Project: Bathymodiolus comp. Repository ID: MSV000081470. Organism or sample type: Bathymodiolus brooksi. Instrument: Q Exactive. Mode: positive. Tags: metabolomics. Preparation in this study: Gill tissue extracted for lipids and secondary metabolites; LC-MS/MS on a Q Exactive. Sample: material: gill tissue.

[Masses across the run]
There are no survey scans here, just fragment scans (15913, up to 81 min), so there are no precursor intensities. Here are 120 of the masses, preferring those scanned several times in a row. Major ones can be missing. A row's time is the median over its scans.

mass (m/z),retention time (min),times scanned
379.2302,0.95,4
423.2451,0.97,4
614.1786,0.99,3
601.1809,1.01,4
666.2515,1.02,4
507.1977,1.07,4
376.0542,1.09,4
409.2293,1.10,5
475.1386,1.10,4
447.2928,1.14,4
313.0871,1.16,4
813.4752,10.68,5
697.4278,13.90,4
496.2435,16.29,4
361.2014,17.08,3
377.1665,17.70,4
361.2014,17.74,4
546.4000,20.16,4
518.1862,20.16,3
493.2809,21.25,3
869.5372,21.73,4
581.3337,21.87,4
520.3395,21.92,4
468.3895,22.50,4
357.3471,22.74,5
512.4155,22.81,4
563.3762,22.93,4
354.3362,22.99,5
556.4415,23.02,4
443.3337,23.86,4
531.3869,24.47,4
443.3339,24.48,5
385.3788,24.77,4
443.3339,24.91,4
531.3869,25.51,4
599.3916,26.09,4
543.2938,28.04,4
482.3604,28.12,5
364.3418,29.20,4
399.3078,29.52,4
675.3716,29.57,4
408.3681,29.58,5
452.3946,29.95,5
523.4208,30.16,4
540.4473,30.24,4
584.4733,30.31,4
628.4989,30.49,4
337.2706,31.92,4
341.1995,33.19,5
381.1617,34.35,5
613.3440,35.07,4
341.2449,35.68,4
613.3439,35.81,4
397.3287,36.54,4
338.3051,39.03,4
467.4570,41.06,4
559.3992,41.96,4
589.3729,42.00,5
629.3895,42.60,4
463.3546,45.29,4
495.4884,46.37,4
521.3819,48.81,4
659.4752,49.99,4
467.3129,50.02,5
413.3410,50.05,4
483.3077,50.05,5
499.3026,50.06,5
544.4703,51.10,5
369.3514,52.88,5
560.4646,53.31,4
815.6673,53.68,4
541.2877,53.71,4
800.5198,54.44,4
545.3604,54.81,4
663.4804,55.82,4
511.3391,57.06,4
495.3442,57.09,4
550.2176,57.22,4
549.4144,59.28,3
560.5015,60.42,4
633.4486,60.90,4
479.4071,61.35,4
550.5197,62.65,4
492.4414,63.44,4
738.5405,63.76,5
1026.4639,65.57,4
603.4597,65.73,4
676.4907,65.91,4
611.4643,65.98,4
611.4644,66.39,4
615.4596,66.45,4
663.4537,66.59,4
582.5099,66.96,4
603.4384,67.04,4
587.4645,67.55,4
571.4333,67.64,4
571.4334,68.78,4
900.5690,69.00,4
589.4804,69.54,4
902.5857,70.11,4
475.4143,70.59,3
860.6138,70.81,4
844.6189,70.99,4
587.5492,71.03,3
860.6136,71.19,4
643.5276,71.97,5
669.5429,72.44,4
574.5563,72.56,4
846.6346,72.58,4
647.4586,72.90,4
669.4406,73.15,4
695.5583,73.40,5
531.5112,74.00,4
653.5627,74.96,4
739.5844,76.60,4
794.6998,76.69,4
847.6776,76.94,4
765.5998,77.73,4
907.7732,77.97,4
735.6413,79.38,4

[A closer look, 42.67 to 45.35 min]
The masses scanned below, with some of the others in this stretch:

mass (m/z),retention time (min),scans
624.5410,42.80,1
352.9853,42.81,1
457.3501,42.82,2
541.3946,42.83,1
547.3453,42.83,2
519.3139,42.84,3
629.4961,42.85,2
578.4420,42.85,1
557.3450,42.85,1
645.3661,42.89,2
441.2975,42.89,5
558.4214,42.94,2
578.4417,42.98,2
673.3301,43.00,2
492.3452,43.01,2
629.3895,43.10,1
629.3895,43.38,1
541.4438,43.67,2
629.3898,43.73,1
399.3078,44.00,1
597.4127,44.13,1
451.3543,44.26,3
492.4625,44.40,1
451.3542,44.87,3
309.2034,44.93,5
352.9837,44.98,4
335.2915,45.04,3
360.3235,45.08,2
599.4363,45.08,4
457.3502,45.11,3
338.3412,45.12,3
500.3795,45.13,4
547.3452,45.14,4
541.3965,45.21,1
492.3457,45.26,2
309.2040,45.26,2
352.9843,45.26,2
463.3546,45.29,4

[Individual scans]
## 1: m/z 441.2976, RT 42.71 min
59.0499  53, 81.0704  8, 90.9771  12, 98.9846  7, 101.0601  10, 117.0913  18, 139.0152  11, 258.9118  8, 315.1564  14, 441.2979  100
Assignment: [M+Na]+ of C26H42O4; a weak lead is Diisononyl phthalate, CC(C)CCCCCCOC(=O)c1ccccc1C(=O)OCCCCCCC(C)C or something close to it.
Assigned peaks:
59.0499 = C3H7O+
81.0704 = C6H9+
101.0601 = C5H9O2+
117.0913 = C6H13O2+
441.2979 = C26H42NaO4+ (precursor)

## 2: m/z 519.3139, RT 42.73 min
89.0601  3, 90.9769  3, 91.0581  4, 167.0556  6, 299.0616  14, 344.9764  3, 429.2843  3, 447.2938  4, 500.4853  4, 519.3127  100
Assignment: Reads as siloxane background ion.

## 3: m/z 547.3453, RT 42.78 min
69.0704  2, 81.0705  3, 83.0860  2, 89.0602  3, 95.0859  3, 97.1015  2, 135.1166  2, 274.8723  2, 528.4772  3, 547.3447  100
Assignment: Fragments with one fitting formula: 97.1015 C7H13+, 95.0859 C7H11+, 89.0602 C4H9O2+, 83.0860 C6H11+, 81.0705 C6H9+, 69.0704 C5H9+. Formula: undetermined. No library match.

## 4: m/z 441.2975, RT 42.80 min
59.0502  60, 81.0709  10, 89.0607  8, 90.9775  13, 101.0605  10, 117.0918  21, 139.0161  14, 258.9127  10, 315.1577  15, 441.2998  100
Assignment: [M+Na]+ of C26H42O4; a weak lead is Diisononyl phthalate, CC(C)CCCCCCOC(=O)c1ccccc1C(=O)OCCCCCCC(C)C or something close to it.
Assigned peaks:
59.0502 = C3H7O+
81.0709 = C6H9+
101.0605 = C5H9O2+
117.0918 = C6H13O2+
315.1577 = C17H24NaO4+
441.2998 = C26H42NaO4+ (precursor)

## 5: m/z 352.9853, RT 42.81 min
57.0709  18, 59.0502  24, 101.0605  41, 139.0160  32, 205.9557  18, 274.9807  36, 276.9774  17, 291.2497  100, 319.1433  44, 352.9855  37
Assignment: Formula: undetermined. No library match.

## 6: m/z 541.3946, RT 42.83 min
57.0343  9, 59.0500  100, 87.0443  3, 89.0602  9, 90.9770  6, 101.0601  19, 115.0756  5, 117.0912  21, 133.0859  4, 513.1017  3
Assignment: [M+H]+ of C27H56O10; best candidate, uncertain: PPG (9), CC(O)COC(C)COC(C)COC(C)COC(C)COC(C)COC(C)COC(C)COC(C)CO.
Assigned peaks:
57.0343 = C3H5O+
59.0500 = C3H7O+
89.0602 = C4H9O2+
101.0601 = C5H9O2+
115.0756 = C6H11O2+
117.0912 = C6H13O2+
133.0859 = C6H13O3+
Possible structures for C27H56O10 [M+H]+ (probability):
PPG (9), CC(O)COC(C)COC(C)COC(C)COC(C)COC(C)COC(C)COC(C)COC(C)CO (63%)
other (37%)

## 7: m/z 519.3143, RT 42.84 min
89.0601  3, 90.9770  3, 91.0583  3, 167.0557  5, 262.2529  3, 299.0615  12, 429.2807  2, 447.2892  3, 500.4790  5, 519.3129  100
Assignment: Reads as siloxane background ion.

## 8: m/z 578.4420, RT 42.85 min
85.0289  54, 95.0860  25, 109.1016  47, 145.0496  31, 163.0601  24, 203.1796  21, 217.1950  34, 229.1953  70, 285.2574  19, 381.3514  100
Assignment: C34H60NO6+; most likely C34H56O6 as [M+NH4]+. No structure assigned.
Assigned peaks:
85.0289 = C4H5O2+
95.0860 = C7H11+
109.1016 = C8H13+
145.0496 = C6H9O4+
163.0601 = C6H11O5+
203.1796 = C15H23+
217.1950 = C16H25+
229.1953 = C17H25+

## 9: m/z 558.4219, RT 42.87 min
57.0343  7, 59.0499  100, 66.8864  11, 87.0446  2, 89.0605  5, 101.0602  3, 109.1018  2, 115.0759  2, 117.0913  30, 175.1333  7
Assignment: [M+NH4]+ of C27H56O10; best candidate, uncertain: PPG (9), CC(O)COC(C)COC(C)COC(C)COC(C)COC(C)COC(C)COC(C)COC(C)CO. Likely class: Organooxygen compounds.
Assigned peaks:
57.0343 = C3H5O+
59.0499 = C3H7O+
89.0605 = C4H9O2+
117.0913 = C6H13O2+
175.1333 = C9H19O3+
Possible structures for C27H56O10 [M+NH4]+ (probability):
PPG (9), CC(O)COC(C)COC(C)COC(C)COC(C)COC(C)COC(C)COC(C)COC(C)CO (57%)
other (43%)

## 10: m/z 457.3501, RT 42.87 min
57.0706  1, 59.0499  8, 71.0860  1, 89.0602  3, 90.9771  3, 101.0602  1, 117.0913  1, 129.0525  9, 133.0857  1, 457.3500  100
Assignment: Fragments with one fitting formula: 117.0913 C6H13O2+, 101.0602 C5H9O2+, 89.0602 C4H9O2+, 71.0860 C5H11+. Formula: undetermined. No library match.

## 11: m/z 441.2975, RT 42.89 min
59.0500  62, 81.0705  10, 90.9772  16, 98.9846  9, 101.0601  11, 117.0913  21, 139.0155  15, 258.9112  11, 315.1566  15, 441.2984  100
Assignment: [M+Na]+ of C26H42O4; a weak lead is Diisononyl phthalate, CC(C)CCCCCCOC(=O)c1ccccc1C(=O)OCCCCCCC(C)C or something close to it.
Assigned peaks:
59.0500 = C3H7O+
81.0705 = C6H9+
101.0601 = C5H9O2+
117.0913 = C6H13O2+
441.2984 = C26H42NaO4+ (precursor)

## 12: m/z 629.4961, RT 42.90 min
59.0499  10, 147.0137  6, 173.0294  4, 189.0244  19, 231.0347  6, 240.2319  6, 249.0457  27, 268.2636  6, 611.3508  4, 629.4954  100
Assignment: Formula: undetermined. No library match.

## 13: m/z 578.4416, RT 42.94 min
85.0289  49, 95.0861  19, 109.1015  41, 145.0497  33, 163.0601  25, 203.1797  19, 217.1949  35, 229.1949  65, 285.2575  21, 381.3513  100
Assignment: C34H60NO6+; most likely C34H56O6 as [M+NH4]+. No structure assigned. Likely class: Steroids and steroid derivatives.
Assigned peaks:
85.0289 = C4H5O2+
95.0861 = C7H11+
109.1015 = C8H13+
145.0497 = C6H9O4+
163.0601 = C6H11O5+
203.1797 = C15H23+
217.1949 = C16H25+
229.1949 = C17H25+

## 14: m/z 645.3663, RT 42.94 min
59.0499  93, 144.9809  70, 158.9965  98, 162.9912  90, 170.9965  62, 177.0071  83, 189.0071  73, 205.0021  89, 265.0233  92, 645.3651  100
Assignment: Formula: undetermined. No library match.

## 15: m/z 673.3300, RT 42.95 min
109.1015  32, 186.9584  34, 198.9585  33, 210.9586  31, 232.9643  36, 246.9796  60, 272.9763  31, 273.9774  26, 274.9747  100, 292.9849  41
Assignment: Fragments with one fitting formula: 109.1015 C8H13+. Formula: undetermined. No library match.

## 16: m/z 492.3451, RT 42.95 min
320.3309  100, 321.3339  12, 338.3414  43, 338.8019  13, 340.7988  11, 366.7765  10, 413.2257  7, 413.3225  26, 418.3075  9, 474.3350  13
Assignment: Composition C25H51NO6P+; not identified further.

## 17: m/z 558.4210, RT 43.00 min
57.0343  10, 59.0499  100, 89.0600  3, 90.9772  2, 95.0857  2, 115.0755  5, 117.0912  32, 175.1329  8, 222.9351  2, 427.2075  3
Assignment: [M+NH4]+ of C27H56O10; best candidate, uncertain: PPG (9), CC(O)COC(C)COC(C)COC(C)COC(C)COC(C)COC(C)COC(C)COC(C)CO.
Assigned peaks:
57.0343 = C3H5O+
59.0499 = C3H7O+
115.0755 = C6H11O2+
117.0912 = C6H13O2+
175.1329 = C9H19O3+
Possible structures for C27H56O10 [M+NH4]+ (probability):
PPG (9), CC(O)COC(C)COC(C)COC(C)COC(C)COC(C)COC(C)COC(C)COC(C)CO (57%)
other (43%)

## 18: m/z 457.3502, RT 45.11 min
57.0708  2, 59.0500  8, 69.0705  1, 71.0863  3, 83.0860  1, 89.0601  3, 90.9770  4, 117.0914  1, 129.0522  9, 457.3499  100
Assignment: Fragments with one fitting formula: 117.0914 C6H13O2+, 89.0601 C4H9O2+, 83.0860 C6H11+, 69.0705 C5H9+. Formula: undetermined. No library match.

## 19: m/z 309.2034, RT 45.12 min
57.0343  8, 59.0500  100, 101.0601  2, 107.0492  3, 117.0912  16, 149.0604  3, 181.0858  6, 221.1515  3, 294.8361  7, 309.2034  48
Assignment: [M+Na]+ of C16H30O4; a weak lead is 2,2,4-Trimethyl-1,3-pentadienol diisobutyrate, CC(C)C(=O)OCC(C)(C)C(OC(=O)C(C)C)C(C)C or something close to it.
Assigned peaks:
57.0343 = C3H5O+
59.0500 = C3H7O+
117.0912 = C6H13O2+
309.2034 = C16H30NaO4+ (precursor)
Possible structures for C16H30O4 [M+Na]+ (probability):
2,2,4-Trimethyl-1,3-pentadienol diisobutyrate, CC(C)C(=O)OCC(C)(C)C(OC(=O)C(C)C)C(C)C (30%)
other (70%)

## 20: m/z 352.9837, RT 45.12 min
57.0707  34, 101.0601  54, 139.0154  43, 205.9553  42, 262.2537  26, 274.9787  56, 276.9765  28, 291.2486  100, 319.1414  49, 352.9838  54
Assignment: Fragments with one fitting formula: 101.0601 C5H9O2+. Formula: undetermined. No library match.

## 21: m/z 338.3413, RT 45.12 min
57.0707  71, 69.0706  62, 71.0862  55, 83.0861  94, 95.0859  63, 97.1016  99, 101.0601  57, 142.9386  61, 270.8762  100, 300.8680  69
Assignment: Fragments with one fitting formula: 101.0601 C5H9O2+, 97.1016 C7H13+, 95.0859 C7H11+, 83.0861 C6H11+, 71.0862 C5H11+, 69.0706 C5H9+. Formula: undetermined. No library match.

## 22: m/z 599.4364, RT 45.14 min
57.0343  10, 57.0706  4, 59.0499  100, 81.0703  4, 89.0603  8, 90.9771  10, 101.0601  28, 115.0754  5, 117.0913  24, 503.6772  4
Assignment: [M+H]+ of C30H62O11; a weak lead is CC(O)COC(C)COC(C)COC(C)COC(C)COCC(C)OCC(C)OCC(C)OCC(C)OCC(C)O or something close to it. Likely class: Organooxygen compounds.
Assigned peaks:
57.0343 = C3H5O+
59.0499 = C3H7O+
81.0703 = C6H9+
89.0603 = C4H9O2+
101.0601 = C5H9O2+
115.0754 = C6H11O2+
117.0913 = C6H13O2+

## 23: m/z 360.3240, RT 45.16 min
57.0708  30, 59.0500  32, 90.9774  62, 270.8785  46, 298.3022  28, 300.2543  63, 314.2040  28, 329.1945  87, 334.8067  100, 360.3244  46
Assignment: Composition C22H43NNaO+; not identified further. Another ion of the same compound would help confirm this.

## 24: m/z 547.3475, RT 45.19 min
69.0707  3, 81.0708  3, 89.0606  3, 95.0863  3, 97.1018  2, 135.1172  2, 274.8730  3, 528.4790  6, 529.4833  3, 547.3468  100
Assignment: Fragments with one fitting formula: 135.1172 C10H15+, 97.1018 C7H13+, 95.0863 C7H11+. Formula: undetermined. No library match.

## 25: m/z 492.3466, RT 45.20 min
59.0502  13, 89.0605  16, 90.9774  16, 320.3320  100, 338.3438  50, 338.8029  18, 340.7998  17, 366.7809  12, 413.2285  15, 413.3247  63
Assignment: Probably LPE O-20:2, C25H50NO6P, as [M+H]+.
Assigned peaks:
59.0502 = C3H7O+
320.3320 = C22H42N+
338.3438 = C22H44NO+

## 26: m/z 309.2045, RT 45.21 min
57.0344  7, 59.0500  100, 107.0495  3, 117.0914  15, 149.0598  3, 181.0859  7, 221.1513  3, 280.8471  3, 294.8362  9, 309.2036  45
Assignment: [M+Na]+ of C16H30O4; a weak lead is 2,2,4-Trimethyl-1,3-pentadienol diisobutyrate, CC(C)C(=O)OCC(C)(C)C(OC(=O)C(C)C)C(C)C or something close to it.
Assigned peaks:
57.0344 = C3H5O+
59.0500 = C3H7O+
117.0914 = C6H13O2+
309.2036 = C16H30NaO4+ (precursor)
Possible structures for C16H30O4 [M+Na]+ (probability):
2,2,4-Trimethyl-1,3-pentadienol diisobutyrate, CC(C)C(=O)OCC(C)(C)C(OC(=O)C(C)C)C(C)C (30%)
other (70%)

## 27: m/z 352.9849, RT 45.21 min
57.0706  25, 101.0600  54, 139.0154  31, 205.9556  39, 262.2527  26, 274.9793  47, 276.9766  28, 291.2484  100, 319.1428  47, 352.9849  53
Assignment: Fragments with one fitting formula: 101.0600 C5H9O2+. Formula: undetermined. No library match.

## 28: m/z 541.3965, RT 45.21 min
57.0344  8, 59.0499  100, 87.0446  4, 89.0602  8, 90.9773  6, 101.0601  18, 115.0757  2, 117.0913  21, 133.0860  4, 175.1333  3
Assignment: [M+H]+ of C27H56O10; best candidate, uncertain: PPG (9), CC(O)COC(C)COC(C)COC(C)COC(C)COC(C)COC(C)COC(C)COC(C)CO.
Assigned peaks:
57.0344 = C3H5O+
59.0499 = C3H7O+
89.0602 = C4H9O2+
101.0601 = C5H9O2+
117.0913 = C6H13O2+
Possible structures for C27H56O10 [M+H]+ (probability):
PPG (9), CC(O)COC(C)COC(C)COC(C)COC(C)COC(C)COC(C)COC(C)COC(C)CO (62%)
other (38%)

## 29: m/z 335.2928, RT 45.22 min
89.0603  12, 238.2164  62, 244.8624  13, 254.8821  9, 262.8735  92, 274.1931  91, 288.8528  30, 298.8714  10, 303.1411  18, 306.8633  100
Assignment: Fragments with one fitting formula: 89.0603 C4H9O2+. Formula: undetermined. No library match.

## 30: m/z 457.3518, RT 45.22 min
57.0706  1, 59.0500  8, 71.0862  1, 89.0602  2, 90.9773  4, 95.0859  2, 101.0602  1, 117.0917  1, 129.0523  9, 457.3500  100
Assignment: Fragments with one fitting formula: 117.0917 C6H13O2+, 101.0602 C5H9O2+, 95.0859 C7H11+, 89.0602 C4H9O2+, 71.0862 C5H11+. Formula: undetermined. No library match.

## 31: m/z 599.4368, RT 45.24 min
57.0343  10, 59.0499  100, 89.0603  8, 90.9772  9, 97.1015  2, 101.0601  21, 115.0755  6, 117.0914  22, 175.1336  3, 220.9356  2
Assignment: [M+H]+ of C30H62O11; a weak lead is CC(O)COC(C)COC(C)COC(C)COC(C)COCC(C)OCC(C)OCC(C)OCC(C)OCC(C)O or something close to it.
Assigned peaks:
57.0343 = C3H5O+
59.0499 = C3H7O+
89.0603 = C4H9O2+
101.0601 = C5H9O2+
115.0755 = C6H11O2+
117.0914 = C6H13O2+

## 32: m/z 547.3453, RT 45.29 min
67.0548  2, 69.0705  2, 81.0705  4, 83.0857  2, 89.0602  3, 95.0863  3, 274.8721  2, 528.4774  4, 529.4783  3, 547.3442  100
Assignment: C26H52NaO10+; most likely C26H52O10 as [M+Na]+. No structure assigned. Another ion of the same compound would help confirm this.
Assigned peaks:
67.0548 = C5H7+
69.0705 = C5H9+
81.0705 = C6H9+
83.0857 = C6H11+
89.0602 = C4H9O2+
95.0863 = C7H11+
547.3442 = C26H52NaO10+ (precursor)

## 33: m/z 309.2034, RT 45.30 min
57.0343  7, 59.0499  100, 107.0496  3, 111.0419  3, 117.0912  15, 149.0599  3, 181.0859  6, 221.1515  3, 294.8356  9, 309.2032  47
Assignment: [M+Na]+ of C16H30O4; a weak lead is 2,2,4-Trimethyl-1,3-pentadienol diisobutyrate, CC(C)C(=O)OCC(C)(C)C(OC(=O)C(C)C)C(C)C or something close to it.
Assigned peaks:
57.0343 = C3H5O+
59.0499 = C3H7O+
117.0912 = C6H13O2+
309.2032 = C16H30NaO4+ (precursor)
Possible structures for C16H30O4 [M+Na]+ (probability):
2,2,4-Trimethyl-1,3-pentadienol diisobutyrate, CC(C)C(=O)OCC(C)(C)C(OC(=O)C(C)C)C(C)C (30%)
other (70%)

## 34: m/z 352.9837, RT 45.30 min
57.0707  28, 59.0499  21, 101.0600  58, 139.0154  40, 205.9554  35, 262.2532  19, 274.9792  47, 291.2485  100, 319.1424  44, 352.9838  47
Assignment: Fragments with one fitting formula: 101.0600 C5H9O2+. Formula: undetermined. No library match.

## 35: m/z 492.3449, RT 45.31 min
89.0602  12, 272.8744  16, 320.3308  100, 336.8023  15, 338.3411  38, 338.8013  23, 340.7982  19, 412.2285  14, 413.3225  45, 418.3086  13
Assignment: Composition C25H51NO6P+; not identified further. This scan alone may not settle the call.

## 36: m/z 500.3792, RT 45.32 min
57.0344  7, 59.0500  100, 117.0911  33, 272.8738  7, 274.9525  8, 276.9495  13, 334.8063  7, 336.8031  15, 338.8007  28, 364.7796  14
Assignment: [M+NH4]+ of C24H50O9: PPG (8), CC(O)COC(C)COC(C)COC(C)COC(C)COC(C)COC(C)COC(C)CO, or an isomer much like it. Likely class: Organooxygen compounds.
Assigned peaks:
57.0344 = C3H5O+
59.0500 = C3H7O+
117.0911 = C6H13O2+
Possible structures for C24H50O9 [M+NH4]+ (probability):
PPG (8), CC(O)COC(C)COC(C)COC(C)COC(C)COC(C)COC(C)COC(C)CO (36%)
CC(O)COC(C)COC(C)COC(C)COCC(C)OCC(C)OCC(C)OCC(C)O (10%)
other (54%)

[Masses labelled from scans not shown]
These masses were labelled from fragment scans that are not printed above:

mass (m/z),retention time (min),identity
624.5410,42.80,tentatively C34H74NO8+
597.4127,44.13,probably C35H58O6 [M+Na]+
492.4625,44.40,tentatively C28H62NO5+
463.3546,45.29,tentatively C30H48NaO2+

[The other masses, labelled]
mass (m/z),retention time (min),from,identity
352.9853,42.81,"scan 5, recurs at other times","unknown (perhaps background, or a peak's tail)"
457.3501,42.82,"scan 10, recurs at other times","unknown (perhaps background, or a peak's tail)"
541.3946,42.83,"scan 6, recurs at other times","tentatively PPG (9), C27H56O10 [M+H]+, usually a lab contaminant (perhaps background, or a peak's tail)"
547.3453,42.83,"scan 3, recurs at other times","unknown (perhaps background, or a peak's tail)"
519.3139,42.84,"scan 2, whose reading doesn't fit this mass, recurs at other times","unknown (perhaps background, or a peak's tail)"
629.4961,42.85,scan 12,unknown
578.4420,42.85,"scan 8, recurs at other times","probably C34H56O6 [M+NH4]+ (perhaps background, or a peak's tail)"
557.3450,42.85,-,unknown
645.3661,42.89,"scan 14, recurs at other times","unknown (perhaps background, or a peak's tail)"
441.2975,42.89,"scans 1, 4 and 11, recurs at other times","tentatively Diisononyl phthalate or an isomer, C26H42O4 [M+Na]+, usually a lab contaminant (perhaps background, or a peak's tail)"
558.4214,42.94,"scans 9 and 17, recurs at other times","tentatively PPG (9), C27H56O10 [M+NH4]+, usually a lab contaminant (perhaps background, or a peak's tail)"
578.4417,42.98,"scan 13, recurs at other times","probably C34H56O6 [M+NH4]+ (perhaps background, or a peak's tail)"
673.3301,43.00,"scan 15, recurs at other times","unknown (perhaps background, or a peak's tail)"
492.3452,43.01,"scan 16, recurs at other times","probably C25H51NO6P+ (perhaps background, or a peak's tail)"
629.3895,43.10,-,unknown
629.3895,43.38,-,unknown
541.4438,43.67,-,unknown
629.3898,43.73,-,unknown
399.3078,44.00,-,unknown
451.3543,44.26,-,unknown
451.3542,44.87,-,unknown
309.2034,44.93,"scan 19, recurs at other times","tentatively 2,2,4-Trimethyl-1,3-pentadienol diisobutyrate or an isomer, C16H30O4 [M+Na]+, usually a lab contaminant (perhaps background, or a peak's tail)"
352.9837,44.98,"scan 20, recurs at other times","unknown (perhaps background, or a peak's tail)"
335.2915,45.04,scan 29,unknown
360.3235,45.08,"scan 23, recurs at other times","probably C22H43NNaO+ (perhaps background, or a peak's tail)"
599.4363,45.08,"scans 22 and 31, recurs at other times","tentatively CC(O)COC(C)COC(C)COC(C)COC(C)COCC(C)OCC(C)OCC(C)OCC(C)OCC(C)O or an isomer, C30H62O11 [M+H]+, usually a lab contaminant (perhaps background, or a peak's tail)"
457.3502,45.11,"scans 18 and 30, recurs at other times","unknown (perhaps background, or a peak's tail)"
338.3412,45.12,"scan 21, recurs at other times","unknown (perhaps background, or a peak's tail)"
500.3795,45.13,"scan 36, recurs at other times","PPG (8) or an isomer, C24H50O9 [M+NH4]+, usually a lab contaminant (perhaps background, or a peak's tail)"
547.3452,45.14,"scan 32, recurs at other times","probably C26H52O10 [M+Na]+ (perhaps background, or a peak's tail)"
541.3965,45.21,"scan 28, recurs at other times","tentatively PPG (9), C27H56O10 [M+H]+, usually a lab contaminant (perhaps background, or a peak's tail)"
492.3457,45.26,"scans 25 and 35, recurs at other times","likely LPE O-20:2, C25H50NO6P [M+H]+ (perhaps background, or a peak's tail)"
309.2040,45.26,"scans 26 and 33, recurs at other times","tentatively 2,2,4-Trimethyl-1,3-pentadienol diisobutyrate or an isomer, C16H30O4 [M+Na]+, usually a lab contaminant (perhaps background, or a peak's tail)"
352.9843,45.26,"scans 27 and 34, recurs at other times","unknown (perhaps background, or a peak's tail)"